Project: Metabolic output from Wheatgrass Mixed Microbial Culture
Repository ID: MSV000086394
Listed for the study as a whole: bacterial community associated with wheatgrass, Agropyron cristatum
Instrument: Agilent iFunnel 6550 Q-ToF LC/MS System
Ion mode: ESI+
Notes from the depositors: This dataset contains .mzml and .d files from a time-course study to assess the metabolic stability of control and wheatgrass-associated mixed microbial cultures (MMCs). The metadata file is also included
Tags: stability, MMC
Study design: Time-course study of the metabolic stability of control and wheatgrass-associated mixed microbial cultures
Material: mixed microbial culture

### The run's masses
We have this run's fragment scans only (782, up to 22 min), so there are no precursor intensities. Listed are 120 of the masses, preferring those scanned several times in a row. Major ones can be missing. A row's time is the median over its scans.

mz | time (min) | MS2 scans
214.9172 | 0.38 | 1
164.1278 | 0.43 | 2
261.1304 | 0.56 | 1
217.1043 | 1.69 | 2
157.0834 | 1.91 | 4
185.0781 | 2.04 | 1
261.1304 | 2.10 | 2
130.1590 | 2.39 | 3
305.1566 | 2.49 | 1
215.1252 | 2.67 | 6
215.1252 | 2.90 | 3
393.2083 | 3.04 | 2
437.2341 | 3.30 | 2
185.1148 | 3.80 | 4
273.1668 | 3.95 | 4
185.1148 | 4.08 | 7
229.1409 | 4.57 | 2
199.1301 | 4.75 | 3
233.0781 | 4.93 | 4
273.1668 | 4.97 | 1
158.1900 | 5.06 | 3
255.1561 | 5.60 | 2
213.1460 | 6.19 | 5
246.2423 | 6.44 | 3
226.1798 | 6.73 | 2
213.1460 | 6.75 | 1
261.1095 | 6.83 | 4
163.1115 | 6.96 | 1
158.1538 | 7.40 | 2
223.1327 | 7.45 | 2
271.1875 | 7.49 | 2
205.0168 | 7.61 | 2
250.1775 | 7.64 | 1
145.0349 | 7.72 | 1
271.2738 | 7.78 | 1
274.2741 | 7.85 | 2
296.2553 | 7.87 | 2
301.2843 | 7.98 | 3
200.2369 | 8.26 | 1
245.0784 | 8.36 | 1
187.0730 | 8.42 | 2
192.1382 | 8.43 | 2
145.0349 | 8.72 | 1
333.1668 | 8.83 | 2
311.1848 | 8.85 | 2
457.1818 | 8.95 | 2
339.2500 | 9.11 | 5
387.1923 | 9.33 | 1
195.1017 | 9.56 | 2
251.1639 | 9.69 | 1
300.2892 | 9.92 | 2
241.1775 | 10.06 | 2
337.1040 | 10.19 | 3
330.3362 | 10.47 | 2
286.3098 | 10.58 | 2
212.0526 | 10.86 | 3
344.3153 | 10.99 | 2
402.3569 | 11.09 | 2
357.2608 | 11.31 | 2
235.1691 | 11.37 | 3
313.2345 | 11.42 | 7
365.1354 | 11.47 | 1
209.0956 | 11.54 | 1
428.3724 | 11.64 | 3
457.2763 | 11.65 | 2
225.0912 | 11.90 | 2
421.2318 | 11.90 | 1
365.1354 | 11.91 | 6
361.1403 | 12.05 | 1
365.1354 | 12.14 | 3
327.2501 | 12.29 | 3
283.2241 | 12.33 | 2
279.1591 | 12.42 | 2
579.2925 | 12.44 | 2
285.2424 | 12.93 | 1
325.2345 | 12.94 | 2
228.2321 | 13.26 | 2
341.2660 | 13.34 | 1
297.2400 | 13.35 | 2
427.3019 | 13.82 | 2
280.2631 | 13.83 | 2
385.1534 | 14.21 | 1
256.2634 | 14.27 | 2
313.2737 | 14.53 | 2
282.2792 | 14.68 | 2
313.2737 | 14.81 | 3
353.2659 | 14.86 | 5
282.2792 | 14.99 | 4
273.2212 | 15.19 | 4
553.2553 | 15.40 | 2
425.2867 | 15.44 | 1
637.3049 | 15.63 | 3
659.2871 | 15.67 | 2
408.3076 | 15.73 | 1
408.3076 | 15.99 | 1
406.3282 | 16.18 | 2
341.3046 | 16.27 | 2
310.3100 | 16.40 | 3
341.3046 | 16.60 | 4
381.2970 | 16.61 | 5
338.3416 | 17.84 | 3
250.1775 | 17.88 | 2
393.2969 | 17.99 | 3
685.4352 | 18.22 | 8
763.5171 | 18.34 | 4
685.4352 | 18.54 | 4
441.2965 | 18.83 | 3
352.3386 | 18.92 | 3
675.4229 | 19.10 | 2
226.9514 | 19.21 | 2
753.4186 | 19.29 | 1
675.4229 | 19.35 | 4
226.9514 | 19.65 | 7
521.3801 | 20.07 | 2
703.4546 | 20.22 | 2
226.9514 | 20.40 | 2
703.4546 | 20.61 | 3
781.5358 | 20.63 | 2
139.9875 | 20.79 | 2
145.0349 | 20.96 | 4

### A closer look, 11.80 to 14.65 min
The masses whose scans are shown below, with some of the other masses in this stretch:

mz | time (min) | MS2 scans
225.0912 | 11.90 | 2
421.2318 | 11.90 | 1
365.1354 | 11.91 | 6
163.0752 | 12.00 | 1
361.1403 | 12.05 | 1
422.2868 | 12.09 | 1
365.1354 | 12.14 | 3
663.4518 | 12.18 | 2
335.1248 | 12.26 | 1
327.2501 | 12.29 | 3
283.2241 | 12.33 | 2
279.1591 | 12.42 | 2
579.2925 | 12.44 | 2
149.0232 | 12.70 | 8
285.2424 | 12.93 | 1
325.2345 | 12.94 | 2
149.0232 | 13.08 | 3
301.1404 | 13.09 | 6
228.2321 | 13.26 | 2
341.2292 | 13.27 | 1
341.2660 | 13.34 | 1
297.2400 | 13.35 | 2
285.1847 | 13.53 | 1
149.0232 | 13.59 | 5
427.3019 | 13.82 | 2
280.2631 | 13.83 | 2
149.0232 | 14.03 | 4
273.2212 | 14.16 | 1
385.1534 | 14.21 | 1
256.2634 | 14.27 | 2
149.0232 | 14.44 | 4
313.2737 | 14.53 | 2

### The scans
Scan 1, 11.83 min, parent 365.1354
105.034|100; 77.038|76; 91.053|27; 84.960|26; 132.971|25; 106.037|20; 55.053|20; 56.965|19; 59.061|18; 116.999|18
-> Best ion formula, uncertain: C20H22NaO5+. This scan alone may not settle the call. Estimated probability 0.75.
Annotated peaks: m/z 55.053 C4H7+; m/z 77.038 C6H5+; m/z 105.034 C7H5O+

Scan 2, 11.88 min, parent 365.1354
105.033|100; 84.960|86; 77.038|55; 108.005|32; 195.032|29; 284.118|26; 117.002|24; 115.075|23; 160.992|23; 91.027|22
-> Best ion formula, uncertain: C20H22NaO5+.

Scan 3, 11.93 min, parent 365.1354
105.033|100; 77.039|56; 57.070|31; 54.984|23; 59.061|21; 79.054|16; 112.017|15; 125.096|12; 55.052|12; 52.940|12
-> Best ion formula, uncertain: C20H22NaO5+. This scan alone may not settle the call. Estimated probability 0.78.
Annotated peaks: m/z 57.070 C4H9+; m/z 77.039 C6H5+; m/z 79.054 C6H7+; m/z 105.033 C7H5O+; m/z 125.096 C8H13O+

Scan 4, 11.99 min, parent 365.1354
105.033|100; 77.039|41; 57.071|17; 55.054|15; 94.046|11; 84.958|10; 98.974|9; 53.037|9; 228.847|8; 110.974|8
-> Best ion formula, uncertain: C20H22NaO5+. Estimated probability 0.58.
Annotated peaks: m/z 55.054 C4H7+; m/z 77.039 C6H5+; m/z 105.033 C7H5O+

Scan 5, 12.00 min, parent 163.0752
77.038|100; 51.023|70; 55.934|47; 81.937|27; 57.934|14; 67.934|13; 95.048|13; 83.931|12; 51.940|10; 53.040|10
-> Ion formula C10H11O2+; adduct and structure open. Estimated probability 0.99.
Annotated peaks: m/z 51.023 C4H3+; m/z 77.038 C6H5+
Ranked candidates for C10H10O2 [M+H]+: Benzoylacetone, CC(=O)CC(=O)c1ccccc1 29%; Allyl benzoate, C=CCOC(=O)c1ccccc1 4%; other 67%

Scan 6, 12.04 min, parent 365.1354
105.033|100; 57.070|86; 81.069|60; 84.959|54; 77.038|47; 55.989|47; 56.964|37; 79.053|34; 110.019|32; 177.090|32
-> Fragments with one fitting formula: 81.069 C6H9+, 77.038 C6H5+, 57.070 C4H9+.

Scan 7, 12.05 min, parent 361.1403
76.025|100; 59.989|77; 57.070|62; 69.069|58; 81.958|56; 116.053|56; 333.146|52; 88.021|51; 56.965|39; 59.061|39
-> Mass differences fit CO to 333.146. Fragments with one fitting formula: 69.069 C5H9+, 59.061 C2H7N2+, 57.070 C4H9+.

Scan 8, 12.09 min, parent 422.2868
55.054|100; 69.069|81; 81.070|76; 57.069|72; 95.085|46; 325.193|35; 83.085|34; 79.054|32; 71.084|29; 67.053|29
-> Fragments with one fitting formula: 95.085 C7H11+, 83.085 C6H11+, 81.070 C6H9+, 79.054 C6H7+, 69.069 C5H9+, 67.053 C5H7+, 57.069 C4H9+, 55.054 C4H7+.

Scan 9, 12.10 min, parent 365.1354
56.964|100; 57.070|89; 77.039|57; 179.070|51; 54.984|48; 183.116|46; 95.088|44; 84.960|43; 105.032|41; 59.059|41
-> Best ion formula, uncertain: C20H22NaO5+.

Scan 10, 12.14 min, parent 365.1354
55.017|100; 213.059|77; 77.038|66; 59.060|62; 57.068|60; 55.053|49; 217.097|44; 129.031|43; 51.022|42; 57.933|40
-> Best ion formula, uncertain: C20H22NaO5+.

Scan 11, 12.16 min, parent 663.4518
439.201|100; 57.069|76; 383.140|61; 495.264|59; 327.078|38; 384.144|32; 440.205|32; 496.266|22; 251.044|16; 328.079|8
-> [M+H]+ of C42H63O4P; probably Tris(2,4-di-tert-butylphenyl)phosphate, CC(C)(C)c1ccc(OP(=O)(Oc2ccc(C(C)(C)C)cc2C(C)(C)C)Oc2ccc(C(C)(C)C)cc2C(C)(C)C)c(C(C)(C)C)c1 or a near isomer. Estimated probability 0.74. Class: Organic phosphoric acids and derivatives.
Annotated peaks: m/z 57.069 C4H9+; m/z 327.078 C18H16O4P+; m/z 383.140 C22H24O4P+; m/z 439.201 C26H32O4P+; m/z 495.264 C30H40O4P+
Ranked candidates for C42H63O4P [M+H]+: Tris(2,4-di-tert-butylphenyl)phosphate, CC(C)(C)c1ccc(OP(=O)(Oc2ccc(C(C)(C)C)cc2C(C)(C)C)Oc2ccc(C(C)(C)C)cc2C(C)(C)C)c(C(C)(C)C)c1 39%; tris(3,5-ditert-butylphenyl) phosphate, CC(C)(C)c1cc(OP(=O)(Oc2cc(C(C)(C)C)cc(C(C)(C)C)c2)Oc2cc(C(C)(C)C)cc(C(C)(C)C)c2)cc(C(C)(C)C)c1 3%; other 58%

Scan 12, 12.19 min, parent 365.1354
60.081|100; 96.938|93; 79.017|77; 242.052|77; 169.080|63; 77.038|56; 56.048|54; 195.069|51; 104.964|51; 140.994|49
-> Best ion formula, uncertain: C20H22NaO5+. This scan alone may not settle the call. Much of the strong signal is not assigned to this ion.

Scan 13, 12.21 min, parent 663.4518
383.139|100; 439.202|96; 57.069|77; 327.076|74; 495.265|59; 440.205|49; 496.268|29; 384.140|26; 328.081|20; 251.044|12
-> [M+H]+ of C42H63O4P; probably Tris(2,4-di-tert-butylphenyl)phosphate, CC(C)(C)c1ccc(OP(=O)(Oc2ccc(C(C)(C)C)cc2C(C)(C)C)Oc2ccc(C(C)(C)C)cc2C(C)(C)C)c(C(C)(C)C)c1 or a near isomer. Estimated probability 0.75. Class: Organic phosphoric acids and derivatives.
Annotated peaks: m/z 57.069 C4H9+; m/z 327.076 C18H16O4P+; m/z 383.139 C22H24O4P+; m/z 439.202 C26H32O4P+; m/z 495.265 C30H40O4P+
Ranked candidates for C42H63O4P [M+H]+: Tris(2,4-di-tert-butylphenyl)phosphate, CC(C)(C)c1ccc(OP(=O)(Oc2ccc(C(C)(C)C)cc2C(C)(C)C)Oc2ccc(C(C)(C)C)cc2C(C)(C)C)c(C(C)(C)C)c1 40%; tris(3,5-ditert-butylphenyl) phosphate, CC(C)(C)c1cc(OP(=O)(Oc2cc(C(C)(C)C)cc(C(C)(C)C)c2)Oc2cc(C(C)(C)C)cc(C(C)(C)C)c2)cc(C(C)(C)C)c1 3%; other 57%

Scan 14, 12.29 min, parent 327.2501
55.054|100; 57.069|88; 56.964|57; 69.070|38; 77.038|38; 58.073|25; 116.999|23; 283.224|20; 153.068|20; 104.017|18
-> Fragments with one fitting formula: 77.038 C6H5+, 69.070 C5H9+, 57.069 C4H9+, 55.054 C4H7+.

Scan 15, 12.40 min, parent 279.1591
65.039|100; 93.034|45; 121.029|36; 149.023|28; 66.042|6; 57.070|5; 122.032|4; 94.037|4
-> Ion C16H23O4+, likely [M+H]+ of C16H22O4; structure open. Estimated probability 0.99. Class: Benzene and substituted derivatives.
Annotated peaks: m/z 57.070 C4H9+; m/z 65.039 C5H5+; m/z 93.034 C6H5O+; m/z 121.029 C7H5O2+; m/z 149.023 C8H5O3+

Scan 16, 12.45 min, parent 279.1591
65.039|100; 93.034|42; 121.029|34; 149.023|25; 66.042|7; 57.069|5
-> Ion C16H23O4+, likely [M+H]+ of C16H22O4; structure open. Estimated probability 0.99. Class: Benzene and substituted derivatives.
Annotated peaks: m/z 57.069 C4H9+; m/z 65.039 C5H5+; m/z 93.034 C6H5O+; m/z 121.029 C7H5O2+; m/z 149.023 C8H5O3+

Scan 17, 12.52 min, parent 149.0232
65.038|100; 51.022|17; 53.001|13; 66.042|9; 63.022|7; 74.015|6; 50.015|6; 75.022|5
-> Ion formula C8H5O3+; adduct and structure open. Estimated probability 1.00.
Annotated peaks: m/z 51.022 C4H3+; m/z 53.001 C3HO+; m/z 63.022 C5H3+; m/z 65.038 C5H5+

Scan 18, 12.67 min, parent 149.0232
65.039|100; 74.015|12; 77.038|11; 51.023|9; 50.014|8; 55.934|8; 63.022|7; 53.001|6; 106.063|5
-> Ion formula C8H5O3+; adduct and structure open. Estimated probability 1.00.
Annotated peaks: m/z 51.023 C4H3+; m/z 53.001 C3HO+; m/z 65.039 C5H5+; m/z 77.038 C6H5+

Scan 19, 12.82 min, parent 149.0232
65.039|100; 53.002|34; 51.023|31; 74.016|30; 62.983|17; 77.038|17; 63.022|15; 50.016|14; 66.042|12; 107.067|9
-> Ion formula C8H5O3+; adduct and structure open. Estimated probability 1.00.
Annotated peaks: m/z 50.016 C4H2+•; m/z 51.023 C4H3+; m/z 53.002 C3HO+; m/z 63.022 C5H3+; m/z 65.039 C5H5+; m/z 77.038 C6H5+

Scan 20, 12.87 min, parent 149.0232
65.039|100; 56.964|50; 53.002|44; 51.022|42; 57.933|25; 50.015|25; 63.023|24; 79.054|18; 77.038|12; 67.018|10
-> Ion formula C8H5O3+; adduct and structure open. Estimated probability 1.00.
Annotated peaks: m/z 50.015 C4H2+•; m/z 51.022 C4H3+; m/z 53.002 C3HO+; m/z 63.023 C5H3+; m/z 65.039 C5H5+; m/z 67.018 C4H3O+; m/z 77.038 C6H5+

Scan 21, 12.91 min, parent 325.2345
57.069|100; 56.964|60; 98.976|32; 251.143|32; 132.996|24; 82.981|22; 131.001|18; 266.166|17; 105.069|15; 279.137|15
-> Fragments with one fitting formula: 105.069 C8H9+, 57.069 C4H9+.

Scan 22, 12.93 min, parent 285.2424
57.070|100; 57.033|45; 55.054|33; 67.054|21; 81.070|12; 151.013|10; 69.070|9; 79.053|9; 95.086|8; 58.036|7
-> Ion C17H33O3+, likely [M+H]+ of C17H32O3; structure open. Estimated probability 0.71.
Annotated peaks: m/z 55.054 C4H7+; m/z 57.033 C3H5O+; m/z 57.070 C4H9+; m/z 67.054 C5H7+; m/z 69.070 C5H9+; m/z 79.053 C6H7+; m/z 81.070 C6H9+; m/z 95.086 C7H11+

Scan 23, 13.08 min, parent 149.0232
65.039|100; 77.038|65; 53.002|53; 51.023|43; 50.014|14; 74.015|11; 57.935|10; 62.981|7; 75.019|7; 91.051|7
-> Ion formula C8H5O3+; adduct and structure open. Estimated probability 1.00.
Annotated peaks: m/z 50.014 C4H2+•; m/z 51.023 C4H3+; m/z 53.002 C3HO+; m/z 65.039 C5H5+; m/z 77.038 C6H5+

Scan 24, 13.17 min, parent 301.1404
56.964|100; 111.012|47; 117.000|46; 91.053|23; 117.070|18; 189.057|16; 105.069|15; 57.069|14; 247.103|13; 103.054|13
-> Best ion formula, uncertain: C16H22NaO4+. Much of the strong signal is not assigned to this ion.

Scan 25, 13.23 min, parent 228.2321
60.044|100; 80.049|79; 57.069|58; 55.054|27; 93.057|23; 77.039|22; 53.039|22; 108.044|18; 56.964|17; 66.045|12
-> Ion formula C14H30NO+; adduct and structure open. Estimated probability 0.96.
Annotated peaks: m/z 53.039 C4H5+; m/z 55.054 C4H7+; m/z 57.069 C4H9+; m/z 60.044 C2H6NO+
Ranked candidates for C14H29NO [M+H]+: N-dodecylacetamide, CCCCCCCCCCCCNC(C)=O 5%; CC(=O)NCCCCCCCCCC(C)C (in silico) 5%; other 90%

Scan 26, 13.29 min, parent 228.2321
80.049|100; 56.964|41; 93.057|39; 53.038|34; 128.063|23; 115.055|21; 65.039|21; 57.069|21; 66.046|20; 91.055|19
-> Ion formula C14H30NO+; adduct and structure open. This scan alone may not settle the call.

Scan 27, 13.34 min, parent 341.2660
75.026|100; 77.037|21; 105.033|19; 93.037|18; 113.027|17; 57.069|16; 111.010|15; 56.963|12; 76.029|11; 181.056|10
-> Not annotated.

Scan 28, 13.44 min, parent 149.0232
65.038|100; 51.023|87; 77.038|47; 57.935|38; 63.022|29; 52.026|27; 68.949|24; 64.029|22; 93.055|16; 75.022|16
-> Ion formula C8H5O3+; adduct and structure open. Estimated probability 0.98.
Annotated peaks: m/z 51.023 C4H3+; m/z 63.022 C5H3+; m/z 65.038 C5H5+; m/z 77.038 C6H5+

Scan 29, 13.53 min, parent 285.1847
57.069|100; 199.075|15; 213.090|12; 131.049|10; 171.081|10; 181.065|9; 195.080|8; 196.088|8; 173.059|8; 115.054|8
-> Ion C19H25O2+, likely [M+H]+ of C19H24O2; structure open. Estimated probability 0.95.
Annotated peaks: m/z 57.069 C4H9+; m/z 115.054 C9H7+; m/z 131.049 C9H7O+; m/z 171.081 C12H11O+; m/z 173.059 C11H9O2+; m/z 199.075 C13H11O2+; m/z 213.090 C14H13O2+

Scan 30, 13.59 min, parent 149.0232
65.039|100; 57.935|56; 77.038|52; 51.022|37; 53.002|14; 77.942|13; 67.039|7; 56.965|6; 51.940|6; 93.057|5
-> Ion formula C8H5O3+; adduct and structure open. Estimated probability 1.00.
Annotated peaks: m/z 51.022 C4H3+; m/z 53.002 C3HO+; m/z 65.039 C5H5+; m/z 77.038 C6H5+

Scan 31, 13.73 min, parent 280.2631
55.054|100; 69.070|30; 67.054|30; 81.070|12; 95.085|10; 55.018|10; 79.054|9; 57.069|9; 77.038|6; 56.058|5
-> Ion formula C18H34NO+; adduct and structure open. Estimated probability 1.00.
Annotated peaks: m/z 55.018 C3H3O+; m/z 55.054 C4H7+; m/z 57.069 C4H9+; m/z 67.054 C5H7+; m/z 69.070 C5H9+; m/z 77.038 C6H5+; m/z 79.054 C6H7+; m/z 81.070 C6H9+; m/z 95.085 C7H11+

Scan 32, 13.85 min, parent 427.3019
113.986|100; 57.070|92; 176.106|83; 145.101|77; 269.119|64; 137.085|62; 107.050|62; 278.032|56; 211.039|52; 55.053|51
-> Fragments with one fitting formula: 145.101 C11H13+, 57.070 C4H9+, 55.053 C4H7+.

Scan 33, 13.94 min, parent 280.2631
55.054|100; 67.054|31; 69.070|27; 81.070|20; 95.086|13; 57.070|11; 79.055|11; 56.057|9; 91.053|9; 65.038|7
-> Ion formula C18H34NO+; adduct and structure open. Estimated probability 1.00.
Annotated peaks: m/z 55.054 C4H7+; m/z 57.070 C4H9+; m/z 65.038 C5H5+; m/z 67.054 C5H7+; m/z 69.070 C5H9+; m/z 79.055 C6H7+; m/z 81.070 C6H9+; m/z 91.053 C7H7+; m/z 95.086 C7H11+

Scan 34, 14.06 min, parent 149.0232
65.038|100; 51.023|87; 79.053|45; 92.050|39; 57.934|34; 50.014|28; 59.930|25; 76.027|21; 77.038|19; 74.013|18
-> Ion formula C8H5O3+; adduct and structure open. Estimated probability 0.99.
Annotated peaks: m/z 50.014 C4H2+•; m/z 51.023 C4H3+; m/z 65.038 C5H5+; m/z 77.038 C6H5+

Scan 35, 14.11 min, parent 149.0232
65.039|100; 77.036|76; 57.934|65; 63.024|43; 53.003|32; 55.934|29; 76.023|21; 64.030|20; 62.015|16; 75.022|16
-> Ion formula C8H5O3+; adduct and structure open. Estimated probability 0.99.
Annotated peaks: m/z 53.003 C3HO+; m/z 63.024 C5H3+; m/z 64.030 C5H4+•; m/z 65.039 C5H5+

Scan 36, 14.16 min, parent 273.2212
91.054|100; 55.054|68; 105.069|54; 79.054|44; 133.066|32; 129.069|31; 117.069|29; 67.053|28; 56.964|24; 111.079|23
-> Ion C19H29O+, likely [M+H]+ of C19H28O; structure open. Estimated probability 0.91.
Annotated peaks: m/z 55.054 C4H7+; m/z 67.053 C5H7+; m/z 79.054 C6H7+; m/z 91.054 C7H7+; m/z 105.069 C8H9+; m/z 111.079 C7H11O+; m/z 117.069 C9H9+

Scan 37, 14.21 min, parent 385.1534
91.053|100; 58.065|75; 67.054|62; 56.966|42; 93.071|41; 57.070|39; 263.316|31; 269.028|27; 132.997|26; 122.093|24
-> Fragments with one fitting formula: 67.054 C5H7+, 58.065 C3H8N+, 57.070 C4H9+.

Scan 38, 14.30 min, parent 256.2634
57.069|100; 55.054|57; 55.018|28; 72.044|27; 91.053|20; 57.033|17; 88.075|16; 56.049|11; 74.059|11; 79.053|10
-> Ion C16H34NO+, likely [M+H]+ of C16H33NO; structure open. Estimated probability 0.97.
Annotated peaks: m/z 55.018 C3H3O+; m/z 55.054 C4H7+; m/z 56.049 C3H6N+; m/z 57.033 C3H5O+; m/z 57.069 C4H9+; m/z 72.044 C3H6NO+; m/z 74.059 C3H8NO+; m/z 79.053 C6H7+; m/z 88.075 C4H10NO+
Ranked candidates for C16H33NO [M+H]+: Palmitamide, CCCCCCCCCCCCCCCC(N)=O 8%; other 92%

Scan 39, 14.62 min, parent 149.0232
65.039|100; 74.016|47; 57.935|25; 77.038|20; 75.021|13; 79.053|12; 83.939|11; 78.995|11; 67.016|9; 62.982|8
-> Best ion formula, uncertain: C8H5O3+. Estimated probability 0.90.
Annotated peaks: m/z 65.039 C5H5+; m/z 77.038 C6H5+

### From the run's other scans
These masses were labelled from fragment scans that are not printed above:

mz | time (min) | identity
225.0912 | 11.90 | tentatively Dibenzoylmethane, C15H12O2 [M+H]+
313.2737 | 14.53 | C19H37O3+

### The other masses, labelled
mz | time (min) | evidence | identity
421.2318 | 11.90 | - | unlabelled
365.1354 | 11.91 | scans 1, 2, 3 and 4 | tentatively C20H22NaO5+
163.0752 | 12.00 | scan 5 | C10H11O2+
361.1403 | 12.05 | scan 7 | unlabelled
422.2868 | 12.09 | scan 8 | unlabelled
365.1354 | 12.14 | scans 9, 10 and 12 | tentatively C20H22NaO5+
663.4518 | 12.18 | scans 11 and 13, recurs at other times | likely Tris(2,4-di-tert-butylphenyl)phosphate or an isomer, C42H63O4P [M+H]+, usually a lab contaminant (perhaps background, or a peak's tail)
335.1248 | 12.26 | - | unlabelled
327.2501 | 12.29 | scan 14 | unlabelled
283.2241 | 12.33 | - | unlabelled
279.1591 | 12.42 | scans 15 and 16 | probably C16H22O4 [M+H]+
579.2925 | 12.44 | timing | probably [2M+Na]+ of the molecule that gives 279.1591 (C16H22O4)
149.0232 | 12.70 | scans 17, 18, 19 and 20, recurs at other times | C8H5O3+ (perhaps background, or a peak's tail)
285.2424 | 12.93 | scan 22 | probably C17H32O3 [M+H]+
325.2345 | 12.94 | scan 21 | unlabelled
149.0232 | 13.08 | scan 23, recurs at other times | C8H5O3+ (perhaps background, or a peak's tail)
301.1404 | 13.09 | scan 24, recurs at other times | tentatively C16H22NaO4+ (the spectrum may be mixed) (perhaps background, or a peak's tail)
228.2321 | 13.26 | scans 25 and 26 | C14H30NO+
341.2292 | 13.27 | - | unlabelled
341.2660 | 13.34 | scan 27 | unlabelled
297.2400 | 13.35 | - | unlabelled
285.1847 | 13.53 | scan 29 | probably C19H24O2 [M+H]+
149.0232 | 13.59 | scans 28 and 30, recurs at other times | C8H5O3+ (perhaps background, or a peak's tail)
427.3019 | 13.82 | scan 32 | unlabelled
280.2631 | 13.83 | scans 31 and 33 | C18H34NO+
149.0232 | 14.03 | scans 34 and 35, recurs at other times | C8H5O3+ (perhaps background, or a peak's tail)
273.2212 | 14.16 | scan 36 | probably C19H28O [M+H]+
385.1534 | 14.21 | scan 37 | unlabelled
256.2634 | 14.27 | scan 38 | probably C16H33NO [M+H]+
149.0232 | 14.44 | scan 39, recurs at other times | tentatively C8H5O3+ (perhaps background, or a peak's tail)

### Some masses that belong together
- At 12.42 min, 2 masses probably come from one molecule, C16H22O4: 279.1591 [M+H]+ and 579.2925 [2M+Na]+.